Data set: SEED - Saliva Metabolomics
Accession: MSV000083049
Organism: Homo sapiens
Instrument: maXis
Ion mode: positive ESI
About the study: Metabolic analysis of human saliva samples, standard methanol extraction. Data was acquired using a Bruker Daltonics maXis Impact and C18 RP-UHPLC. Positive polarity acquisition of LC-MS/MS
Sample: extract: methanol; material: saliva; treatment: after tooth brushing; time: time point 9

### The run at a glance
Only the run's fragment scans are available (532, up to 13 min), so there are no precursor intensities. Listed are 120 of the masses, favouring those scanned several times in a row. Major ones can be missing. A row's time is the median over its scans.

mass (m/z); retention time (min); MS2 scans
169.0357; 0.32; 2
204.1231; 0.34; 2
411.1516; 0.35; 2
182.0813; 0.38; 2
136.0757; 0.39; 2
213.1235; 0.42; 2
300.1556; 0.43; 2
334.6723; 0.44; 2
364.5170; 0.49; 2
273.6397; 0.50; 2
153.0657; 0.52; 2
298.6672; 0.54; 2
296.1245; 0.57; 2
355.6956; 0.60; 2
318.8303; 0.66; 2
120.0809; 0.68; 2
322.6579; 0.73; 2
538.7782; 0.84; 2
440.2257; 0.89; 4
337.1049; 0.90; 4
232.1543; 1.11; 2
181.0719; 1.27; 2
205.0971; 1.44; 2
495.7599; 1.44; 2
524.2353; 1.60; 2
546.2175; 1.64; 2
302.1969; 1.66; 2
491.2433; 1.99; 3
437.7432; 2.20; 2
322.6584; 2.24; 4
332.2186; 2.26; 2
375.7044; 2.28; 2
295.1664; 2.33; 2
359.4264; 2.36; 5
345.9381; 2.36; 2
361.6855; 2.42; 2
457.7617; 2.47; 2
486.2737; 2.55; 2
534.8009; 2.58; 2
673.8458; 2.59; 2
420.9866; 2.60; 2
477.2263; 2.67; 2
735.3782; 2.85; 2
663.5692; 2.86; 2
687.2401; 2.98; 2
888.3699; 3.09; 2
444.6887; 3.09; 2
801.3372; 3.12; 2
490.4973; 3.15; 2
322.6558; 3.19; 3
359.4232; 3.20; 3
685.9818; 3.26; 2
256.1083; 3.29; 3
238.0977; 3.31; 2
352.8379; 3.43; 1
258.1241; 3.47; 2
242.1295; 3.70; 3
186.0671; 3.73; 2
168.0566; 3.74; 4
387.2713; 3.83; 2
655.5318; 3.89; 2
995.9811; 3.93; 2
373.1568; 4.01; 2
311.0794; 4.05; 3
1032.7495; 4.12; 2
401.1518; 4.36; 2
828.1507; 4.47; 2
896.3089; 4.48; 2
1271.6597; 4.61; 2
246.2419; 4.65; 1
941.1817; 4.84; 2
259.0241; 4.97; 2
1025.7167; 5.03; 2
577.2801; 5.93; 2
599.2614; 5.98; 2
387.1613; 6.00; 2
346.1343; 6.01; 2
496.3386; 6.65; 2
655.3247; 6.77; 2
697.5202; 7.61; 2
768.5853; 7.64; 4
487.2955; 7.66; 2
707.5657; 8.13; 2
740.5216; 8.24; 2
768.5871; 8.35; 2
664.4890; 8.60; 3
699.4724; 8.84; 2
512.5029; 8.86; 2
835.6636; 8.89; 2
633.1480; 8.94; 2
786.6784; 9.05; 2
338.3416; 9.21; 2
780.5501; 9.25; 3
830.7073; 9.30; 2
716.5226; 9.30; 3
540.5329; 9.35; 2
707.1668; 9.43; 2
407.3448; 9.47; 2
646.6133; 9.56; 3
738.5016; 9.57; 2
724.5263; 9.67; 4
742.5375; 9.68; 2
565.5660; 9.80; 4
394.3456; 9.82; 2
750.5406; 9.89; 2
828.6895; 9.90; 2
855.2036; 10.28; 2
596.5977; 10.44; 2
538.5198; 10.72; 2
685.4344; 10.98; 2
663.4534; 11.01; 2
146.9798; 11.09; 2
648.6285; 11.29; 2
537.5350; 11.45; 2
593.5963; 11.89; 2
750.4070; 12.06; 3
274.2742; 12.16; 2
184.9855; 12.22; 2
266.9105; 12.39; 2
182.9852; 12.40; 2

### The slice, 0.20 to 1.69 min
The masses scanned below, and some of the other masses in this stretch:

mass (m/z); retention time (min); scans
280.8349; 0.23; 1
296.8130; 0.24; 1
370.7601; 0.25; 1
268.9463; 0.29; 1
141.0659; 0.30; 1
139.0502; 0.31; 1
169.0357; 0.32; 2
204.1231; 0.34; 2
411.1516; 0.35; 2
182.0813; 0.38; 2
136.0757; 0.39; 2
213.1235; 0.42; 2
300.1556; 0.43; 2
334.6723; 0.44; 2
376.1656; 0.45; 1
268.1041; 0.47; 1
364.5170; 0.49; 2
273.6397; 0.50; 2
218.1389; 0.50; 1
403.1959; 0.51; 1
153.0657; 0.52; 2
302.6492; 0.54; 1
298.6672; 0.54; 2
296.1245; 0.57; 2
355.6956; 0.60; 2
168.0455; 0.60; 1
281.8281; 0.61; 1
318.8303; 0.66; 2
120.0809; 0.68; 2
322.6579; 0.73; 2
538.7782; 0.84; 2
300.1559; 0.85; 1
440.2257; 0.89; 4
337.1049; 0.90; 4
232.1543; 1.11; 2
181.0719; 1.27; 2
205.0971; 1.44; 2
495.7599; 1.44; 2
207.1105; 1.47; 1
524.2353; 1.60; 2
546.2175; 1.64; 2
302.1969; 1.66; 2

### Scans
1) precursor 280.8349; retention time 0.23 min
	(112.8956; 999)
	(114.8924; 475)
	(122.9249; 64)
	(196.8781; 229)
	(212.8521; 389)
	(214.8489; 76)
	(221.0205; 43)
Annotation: Reads as inorganic or metal-containing ion. Estimated probability 0.80.

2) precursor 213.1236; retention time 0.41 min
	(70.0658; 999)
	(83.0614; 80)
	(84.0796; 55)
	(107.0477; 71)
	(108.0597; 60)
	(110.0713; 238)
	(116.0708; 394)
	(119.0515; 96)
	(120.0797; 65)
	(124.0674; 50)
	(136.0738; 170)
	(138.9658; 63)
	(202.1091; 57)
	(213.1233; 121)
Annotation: Tentatively Pro-Pro, O=C(O)C1CCCN1C(=O)C1CCCN1 or a related isomer (C10H16N2O3, [M+H]+). Estimated probability 0.66. Likely class: Carboxylic acids and derivatives.
Fragment ions:
70.0658 C4H8N+
83.0614 C4H7N2+
84.0796 C5H10N+
107.0477 C7H7O+
116.0708 C5H10NO2+ loss of C5H7NO
120.0797 C8H10N+ loss of C2H7NO3
136.0738 C8H10NO+ loss of C2H7NO2
213.1233 C10H17N2O3+ (precursor)

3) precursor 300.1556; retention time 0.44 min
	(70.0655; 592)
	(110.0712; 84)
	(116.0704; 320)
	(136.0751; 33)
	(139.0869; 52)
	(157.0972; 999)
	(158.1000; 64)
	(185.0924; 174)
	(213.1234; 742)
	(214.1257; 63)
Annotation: Likely Ser-Pro-Pro, NC(CO)C(=O)N1CCCC1C(=O)N1CCCC1C(=O)O or a close isomer (C13H21N3O5, [M+H]+). Estimated probability 0.77. Likely class: Polypeptides.
Fragment ions:
70.0655 C4H8N+
110.0712 C5H8N3+
116.0704 C5H10NO2+
139.0869 C7H11N2O+
157.0972 C7H13N2O2+
185.0924 C8H13N2O3+
213.1234 C10H17N2O3+ loss of C3H5NO2

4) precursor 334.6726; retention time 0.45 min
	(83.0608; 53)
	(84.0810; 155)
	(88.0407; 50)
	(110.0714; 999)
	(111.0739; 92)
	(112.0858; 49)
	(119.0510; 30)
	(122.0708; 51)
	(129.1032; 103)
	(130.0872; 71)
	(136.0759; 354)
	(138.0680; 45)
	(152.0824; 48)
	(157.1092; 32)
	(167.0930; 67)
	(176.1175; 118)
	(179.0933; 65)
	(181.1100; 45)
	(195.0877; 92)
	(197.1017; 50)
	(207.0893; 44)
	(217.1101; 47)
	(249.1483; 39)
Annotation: By mass alone: 84.0810 C5H10N+, 83.0608 C4H7N2+. Possible markers: 84.0810 (lysine or pipecolate immonium). No formula scored well. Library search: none.

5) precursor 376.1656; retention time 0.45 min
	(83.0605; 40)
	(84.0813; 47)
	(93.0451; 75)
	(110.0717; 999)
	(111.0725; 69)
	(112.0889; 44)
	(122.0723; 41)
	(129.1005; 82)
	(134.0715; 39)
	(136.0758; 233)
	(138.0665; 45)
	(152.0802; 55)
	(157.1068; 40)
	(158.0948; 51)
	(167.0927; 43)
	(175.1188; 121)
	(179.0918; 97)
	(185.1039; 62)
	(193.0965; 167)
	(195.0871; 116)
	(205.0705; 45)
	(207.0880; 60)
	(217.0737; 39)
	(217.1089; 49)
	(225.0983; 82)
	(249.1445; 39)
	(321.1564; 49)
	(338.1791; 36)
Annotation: Ranked ion formulas (unconfirmed): C22H22N3O3+ 0.45. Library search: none.

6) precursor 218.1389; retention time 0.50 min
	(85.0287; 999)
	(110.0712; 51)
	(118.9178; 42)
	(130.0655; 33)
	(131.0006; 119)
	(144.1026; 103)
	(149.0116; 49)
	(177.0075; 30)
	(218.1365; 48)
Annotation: Best ion formula, uncertain: C10H20NO4+. Estimated probability 0.73.
Fragment ions:
85.0287 C4H5O2+
144.1026 C7H14NO2+ loss of C3H6O2
218.1365 C10H20NO4+ (precursor)

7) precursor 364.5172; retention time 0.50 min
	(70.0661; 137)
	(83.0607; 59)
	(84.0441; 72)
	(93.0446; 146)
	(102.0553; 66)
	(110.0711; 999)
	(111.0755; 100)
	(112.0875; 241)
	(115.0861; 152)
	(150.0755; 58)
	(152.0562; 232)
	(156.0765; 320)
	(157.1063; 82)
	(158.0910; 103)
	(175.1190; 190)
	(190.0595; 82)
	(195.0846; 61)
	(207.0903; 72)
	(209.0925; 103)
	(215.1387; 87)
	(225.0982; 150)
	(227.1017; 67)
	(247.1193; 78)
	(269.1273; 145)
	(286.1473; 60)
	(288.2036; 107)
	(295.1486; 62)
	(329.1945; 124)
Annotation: By mass alone: 115.0861 C5H11N2O+, 102.0553 C4H8NO2+, 83.0607 C4H7N2+, 70.0661 C4H8N+. No formula scored well. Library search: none.

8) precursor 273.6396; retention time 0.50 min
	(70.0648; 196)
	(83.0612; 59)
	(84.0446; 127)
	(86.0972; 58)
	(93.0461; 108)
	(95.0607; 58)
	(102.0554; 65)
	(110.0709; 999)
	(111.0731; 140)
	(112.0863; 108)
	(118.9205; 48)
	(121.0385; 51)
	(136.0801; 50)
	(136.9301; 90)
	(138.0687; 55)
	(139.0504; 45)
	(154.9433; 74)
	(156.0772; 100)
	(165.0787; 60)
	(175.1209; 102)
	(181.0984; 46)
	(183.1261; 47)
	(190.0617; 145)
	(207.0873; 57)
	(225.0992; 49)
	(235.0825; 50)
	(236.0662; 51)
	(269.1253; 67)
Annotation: By mass alone: 70.0648 C4H8N+. Possible markers: 70.0648 (proline immonium). No formula scored well. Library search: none.

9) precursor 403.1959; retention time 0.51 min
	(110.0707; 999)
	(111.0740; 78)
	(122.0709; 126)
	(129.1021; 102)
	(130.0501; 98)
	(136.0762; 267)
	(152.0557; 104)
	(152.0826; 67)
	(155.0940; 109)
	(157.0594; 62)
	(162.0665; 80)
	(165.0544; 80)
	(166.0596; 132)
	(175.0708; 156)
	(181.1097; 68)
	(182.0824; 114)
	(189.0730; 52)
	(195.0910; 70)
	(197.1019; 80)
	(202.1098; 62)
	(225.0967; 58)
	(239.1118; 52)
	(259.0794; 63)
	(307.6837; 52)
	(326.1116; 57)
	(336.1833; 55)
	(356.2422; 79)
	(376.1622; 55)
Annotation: Ranked ion formulas (unconfirmed): C20H27N4O5+ 0.14. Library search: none.

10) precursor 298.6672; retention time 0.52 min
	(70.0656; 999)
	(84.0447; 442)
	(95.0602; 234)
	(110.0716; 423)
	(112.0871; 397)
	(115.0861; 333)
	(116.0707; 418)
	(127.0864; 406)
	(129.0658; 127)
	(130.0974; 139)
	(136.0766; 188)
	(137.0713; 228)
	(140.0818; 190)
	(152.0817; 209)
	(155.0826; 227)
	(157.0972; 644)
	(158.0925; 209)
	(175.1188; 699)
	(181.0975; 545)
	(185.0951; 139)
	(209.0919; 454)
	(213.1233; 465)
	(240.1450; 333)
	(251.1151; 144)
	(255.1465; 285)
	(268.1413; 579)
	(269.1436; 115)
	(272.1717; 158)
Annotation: By mass alone: 84.0447 C4H6NO+, 70.0656 C4H8N+. Possible markers: 84.0447 (glutamate or glutamine fragment), 70.0656 (proline immonium). No formula scored well. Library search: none.

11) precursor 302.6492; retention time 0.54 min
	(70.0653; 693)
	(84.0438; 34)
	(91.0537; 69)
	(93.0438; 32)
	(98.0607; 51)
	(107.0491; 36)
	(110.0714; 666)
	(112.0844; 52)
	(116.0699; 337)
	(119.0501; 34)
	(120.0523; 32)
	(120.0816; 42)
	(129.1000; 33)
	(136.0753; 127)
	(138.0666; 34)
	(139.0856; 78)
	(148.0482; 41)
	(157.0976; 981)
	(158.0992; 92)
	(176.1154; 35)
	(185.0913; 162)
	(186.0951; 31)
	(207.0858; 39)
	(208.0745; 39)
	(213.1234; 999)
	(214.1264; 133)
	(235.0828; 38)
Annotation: By mass alone: 70.0653 C4H8N+. Possible markers: 70.0653 (proline immonium). No formula scored well. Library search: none.

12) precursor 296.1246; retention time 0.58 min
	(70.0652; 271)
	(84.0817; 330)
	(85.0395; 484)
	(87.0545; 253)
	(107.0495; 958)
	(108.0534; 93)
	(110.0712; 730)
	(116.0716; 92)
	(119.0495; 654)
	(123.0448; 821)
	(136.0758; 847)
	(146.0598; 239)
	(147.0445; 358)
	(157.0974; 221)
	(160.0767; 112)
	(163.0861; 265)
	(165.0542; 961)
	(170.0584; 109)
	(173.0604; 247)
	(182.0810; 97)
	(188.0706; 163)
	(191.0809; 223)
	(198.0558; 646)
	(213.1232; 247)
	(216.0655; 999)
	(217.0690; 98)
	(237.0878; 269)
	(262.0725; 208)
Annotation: Tentatively Asparaginyl-Tyrosine, NC(=O)CC(N)C(=O)NC(Cc1ccc(O)cc1)C(=O)O or a related isomer (C13H17N3O5, [M+H]+). Estimated probability 0.54. Likely class: Carboxylic acids and derivatives.
Fragment ions:
70.0652 C4H8N+
84.0817 C5H10N+
85.0395 C3H5N2O+
87.0545 C3H7N2O+
107.0495 C7H7O+
110.0712 C5H8N3+
116.0716 C5H10NO2+
119.0495 C8H7O+
123.0448 C7H7O2+
136.0758 C8H10NO+
146.0598 C9H8NO+
147.0445 C9H7O2+
157.0974 C7H13N2O2+
160.0767 C10H10NO+
163.0861 C9H11N2O+
165.0542 C9H9O3+
170.0584 C11H8NO+
173.0604 C11H9O2+
182.0810 C9H12NO3+
188.0706 C11H10NO2+
191.0809 C10H11N2O2+
198.0558 C12H8NO2+
213.1232 C10H17N2O3+ loss of C3HNO2
216.0655 C12H10NO3+
237.0878 C11H13N2O4+ loss of C2H5NO

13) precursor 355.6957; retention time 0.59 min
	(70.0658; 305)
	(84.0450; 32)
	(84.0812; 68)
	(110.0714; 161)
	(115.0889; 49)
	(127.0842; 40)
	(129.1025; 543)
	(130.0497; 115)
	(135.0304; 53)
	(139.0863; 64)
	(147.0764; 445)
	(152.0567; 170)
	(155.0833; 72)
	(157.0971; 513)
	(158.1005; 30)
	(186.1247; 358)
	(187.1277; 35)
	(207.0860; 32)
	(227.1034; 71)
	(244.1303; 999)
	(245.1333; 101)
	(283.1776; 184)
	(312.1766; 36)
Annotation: By mass alone: 84.0812 C5H10N+, 70.0658 C4H8N+. Possible markers: 70.0658 (proline immonium). No formula scored well. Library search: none.

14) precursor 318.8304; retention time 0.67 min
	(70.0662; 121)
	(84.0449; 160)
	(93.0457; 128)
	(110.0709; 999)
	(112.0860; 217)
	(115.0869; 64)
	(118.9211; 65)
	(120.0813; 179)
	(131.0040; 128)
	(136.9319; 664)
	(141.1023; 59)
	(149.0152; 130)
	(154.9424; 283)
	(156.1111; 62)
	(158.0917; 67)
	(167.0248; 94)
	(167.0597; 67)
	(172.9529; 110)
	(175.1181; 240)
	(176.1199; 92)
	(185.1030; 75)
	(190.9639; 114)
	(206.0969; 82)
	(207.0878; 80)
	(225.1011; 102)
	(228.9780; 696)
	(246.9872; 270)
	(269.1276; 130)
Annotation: By mass alone: 115.0869 C5H11N2O+, 84.0449 C4H6NO+, 70.0662 C4H8N+. Possible markers: 84.0449 (glutamate or glutamine fragment). No formula scored well. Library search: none.

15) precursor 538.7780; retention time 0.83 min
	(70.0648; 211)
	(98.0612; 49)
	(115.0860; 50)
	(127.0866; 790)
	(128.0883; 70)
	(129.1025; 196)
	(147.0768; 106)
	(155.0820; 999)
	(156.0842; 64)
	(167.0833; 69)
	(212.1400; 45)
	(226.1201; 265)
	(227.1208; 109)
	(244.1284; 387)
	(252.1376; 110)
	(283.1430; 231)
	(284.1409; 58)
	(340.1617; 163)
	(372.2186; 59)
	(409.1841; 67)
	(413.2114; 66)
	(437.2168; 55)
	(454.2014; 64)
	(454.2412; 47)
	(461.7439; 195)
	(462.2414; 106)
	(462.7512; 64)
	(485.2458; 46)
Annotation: By mass alone: 115.0860 C5H11N2O+, 70.0648 C4H8N+. Possible markers: 70.0648 (proline immonium). No formula scored well. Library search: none.

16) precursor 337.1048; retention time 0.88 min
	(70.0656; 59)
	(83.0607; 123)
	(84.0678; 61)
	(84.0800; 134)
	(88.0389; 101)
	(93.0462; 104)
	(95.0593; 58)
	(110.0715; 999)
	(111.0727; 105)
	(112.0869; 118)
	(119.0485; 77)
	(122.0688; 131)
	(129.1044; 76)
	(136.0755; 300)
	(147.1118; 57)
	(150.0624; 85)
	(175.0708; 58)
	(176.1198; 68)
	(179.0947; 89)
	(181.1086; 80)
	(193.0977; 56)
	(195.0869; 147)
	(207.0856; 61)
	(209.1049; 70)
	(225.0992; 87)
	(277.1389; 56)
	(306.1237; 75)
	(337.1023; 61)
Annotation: C15H18ClN4O3+; most likely C15H17ClN4O3 as [M+H]+. No structure assigned. A better scan would help confirm this. Estimated probability 0.71.
Chance of each structure for C15H17ClN4O3 [M+H]+:
O=C(CCNc1ccc(Cl)cc1)NC(Cc1cnc[nH]1)C(=O)O (in silico), p=0.12
not listed, p=0.88
Fragment ions:
70.0656 C4H8N+
83.0607 C4H7N2+
84.0800 C5H10N+
88.0389 C3H6NO2+
95.0593 C5H7N2+
110.0715 C5H8N3+
112.0869 C5H10N3+
119.0485 C8H7O+
136.0755 C8H10NO+
207.0856 C9H11N4O2+
337.1023 C15H18ClN4O3+ (precursor)

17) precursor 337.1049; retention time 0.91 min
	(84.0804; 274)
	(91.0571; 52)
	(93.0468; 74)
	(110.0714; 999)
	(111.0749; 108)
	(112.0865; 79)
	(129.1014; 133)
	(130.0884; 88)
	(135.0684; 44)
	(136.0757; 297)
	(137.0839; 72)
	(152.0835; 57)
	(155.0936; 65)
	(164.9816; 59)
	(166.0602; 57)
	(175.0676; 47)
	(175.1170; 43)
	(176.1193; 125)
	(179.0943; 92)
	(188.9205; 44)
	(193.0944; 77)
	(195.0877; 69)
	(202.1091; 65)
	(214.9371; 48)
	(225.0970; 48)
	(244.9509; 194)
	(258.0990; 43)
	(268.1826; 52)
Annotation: C15H18ClN4O3+; most likely C15H17ClN4O3 as [M+H]+. No structure assigned. A better scan would help confirm this. Estimated probability 0.71.
Chance of each structure for C15H17ClN4O3 [M+H]+:
O=C(CCNc1ccc(Cl)cc1)NC(Cc1cnc[nH]1)C(=O)O (in silico), p=0.12
not listed, p=0.88
Fragment ions:
84.0804 C5H10N+
93.0468 C4H10Cl+
110.0714 C5H8N3+
112.0865 C5H10N3+
129.1014 C6H13N2O+
135.0684 C5H12ClN2+
136.0757 C8H10NO+
166.0602 C7H8N3O2+
225.0970 C9H13N4O3+

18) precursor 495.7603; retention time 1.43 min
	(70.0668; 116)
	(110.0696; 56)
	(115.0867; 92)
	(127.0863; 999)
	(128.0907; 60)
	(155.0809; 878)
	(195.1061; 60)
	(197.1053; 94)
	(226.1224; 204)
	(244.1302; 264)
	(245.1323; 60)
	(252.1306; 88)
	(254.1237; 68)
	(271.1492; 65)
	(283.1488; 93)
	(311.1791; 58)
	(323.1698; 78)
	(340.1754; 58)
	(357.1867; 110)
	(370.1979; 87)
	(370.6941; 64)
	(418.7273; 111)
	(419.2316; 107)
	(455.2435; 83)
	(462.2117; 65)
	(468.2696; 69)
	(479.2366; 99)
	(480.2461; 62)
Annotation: By mass alone: 115.0867 C5H11N2O+, 70.0668 C4H8N+. No formula scored well. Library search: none.

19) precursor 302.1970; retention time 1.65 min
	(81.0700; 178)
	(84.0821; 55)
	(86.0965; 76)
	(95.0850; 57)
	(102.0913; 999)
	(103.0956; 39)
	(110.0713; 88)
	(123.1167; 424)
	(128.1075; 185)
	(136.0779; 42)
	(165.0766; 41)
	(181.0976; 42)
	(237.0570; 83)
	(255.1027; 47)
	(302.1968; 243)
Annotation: Tentatively CC1(C)CC(OC(=O)CCC(=O)O)CC(C)(C)N1CCO (C15H27NO5, [M+H]+). A better scan would help confirm this. Estimated probability 0.54.
Chance of each structure for C15H27NO5 [M+H]+:
CC1(C)CC(OC(=O)CCC(=O)O)CC(C)(C)N1CCO, p=0.54
CC1(C)CC(O)CC(C)(C)N1CCOC(=O)CCC(=O)O, p=0.04
CCON1C(C)(C)CC(OC(=O)CCC(=O)O)CC1(C)C, p=0.03
CC(O)N1C(C)(C)CC(OC(=O)CCC(=O)O)CC1(C)C, p=0.03
not listed, p=0.36
Fragment ions:
81.0700 C6H9+
84.0821 C5H10N+
86.0965 C5H12N+
95.0850 C7H11+
102.0913 C5H12NO+
123.1167 C9H15+
128.1075 C7H14NO+
165.0766 C6H13O5+
302.1968 C15H28NO5+ (precursor)

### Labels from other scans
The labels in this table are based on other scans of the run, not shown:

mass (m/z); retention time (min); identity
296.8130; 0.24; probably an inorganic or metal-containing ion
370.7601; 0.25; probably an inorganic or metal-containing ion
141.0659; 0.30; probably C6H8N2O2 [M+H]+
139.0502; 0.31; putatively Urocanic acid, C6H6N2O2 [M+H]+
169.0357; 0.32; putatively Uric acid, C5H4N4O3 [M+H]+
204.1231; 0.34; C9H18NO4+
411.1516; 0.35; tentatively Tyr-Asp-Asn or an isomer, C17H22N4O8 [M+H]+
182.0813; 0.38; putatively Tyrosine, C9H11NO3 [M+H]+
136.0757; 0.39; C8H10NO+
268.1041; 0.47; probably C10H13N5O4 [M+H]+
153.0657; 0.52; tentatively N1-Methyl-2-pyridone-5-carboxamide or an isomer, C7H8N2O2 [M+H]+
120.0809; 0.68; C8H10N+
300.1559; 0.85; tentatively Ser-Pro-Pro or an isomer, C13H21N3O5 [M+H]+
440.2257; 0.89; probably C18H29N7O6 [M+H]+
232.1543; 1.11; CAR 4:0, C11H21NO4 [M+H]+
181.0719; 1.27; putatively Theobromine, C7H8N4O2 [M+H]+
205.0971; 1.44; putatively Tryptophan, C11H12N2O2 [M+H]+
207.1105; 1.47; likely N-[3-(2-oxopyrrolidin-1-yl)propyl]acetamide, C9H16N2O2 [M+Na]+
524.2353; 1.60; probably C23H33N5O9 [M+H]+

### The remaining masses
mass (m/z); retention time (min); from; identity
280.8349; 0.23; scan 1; probably an inorganic or metal-containing ion
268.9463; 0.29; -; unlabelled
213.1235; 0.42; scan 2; tentatively Pro-Pro or an isomer, C10H16N2O3 [M+H]+
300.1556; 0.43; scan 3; likely Ser-Pro-Pro or an isomer, C13H21N3O5 [M+H]+
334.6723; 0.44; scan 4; unlabelled
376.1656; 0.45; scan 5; unlabelled
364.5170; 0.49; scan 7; unlabelled
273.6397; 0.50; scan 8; unlabelled
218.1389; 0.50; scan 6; tentatively C10H20NO4+
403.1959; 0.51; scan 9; unlabelled
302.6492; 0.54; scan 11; unlabelled
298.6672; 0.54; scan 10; unlabelled
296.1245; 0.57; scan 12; tentatively Asparaginyl-Tyrosine or an isomer, C13H17N3O5 [M+H]+
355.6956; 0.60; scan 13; unlabelled
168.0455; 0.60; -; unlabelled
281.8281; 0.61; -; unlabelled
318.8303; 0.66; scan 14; unlabelled
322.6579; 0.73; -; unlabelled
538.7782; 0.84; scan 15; unlabelled
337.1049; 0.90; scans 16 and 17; probably C15H17ClN4O3 [M+H]+
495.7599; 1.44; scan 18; unlabelled
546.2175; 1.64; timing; probably [M+Na]+ of the molecule that gives 524.2353 (C23H33N5O9)
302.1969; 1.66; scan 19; tentatively CC1(C)CC(OC(=O)CCC(=O)O)CC(C)(C)N1CCO, C15H27NO5 [M+H]+, usually a lab contaminant

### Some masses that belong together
- At 1.60 min, 2 masses probably come from one molecule, C23H33N5O9: 524.2353 [M+H]+ and 546.2175 [M+Na]+.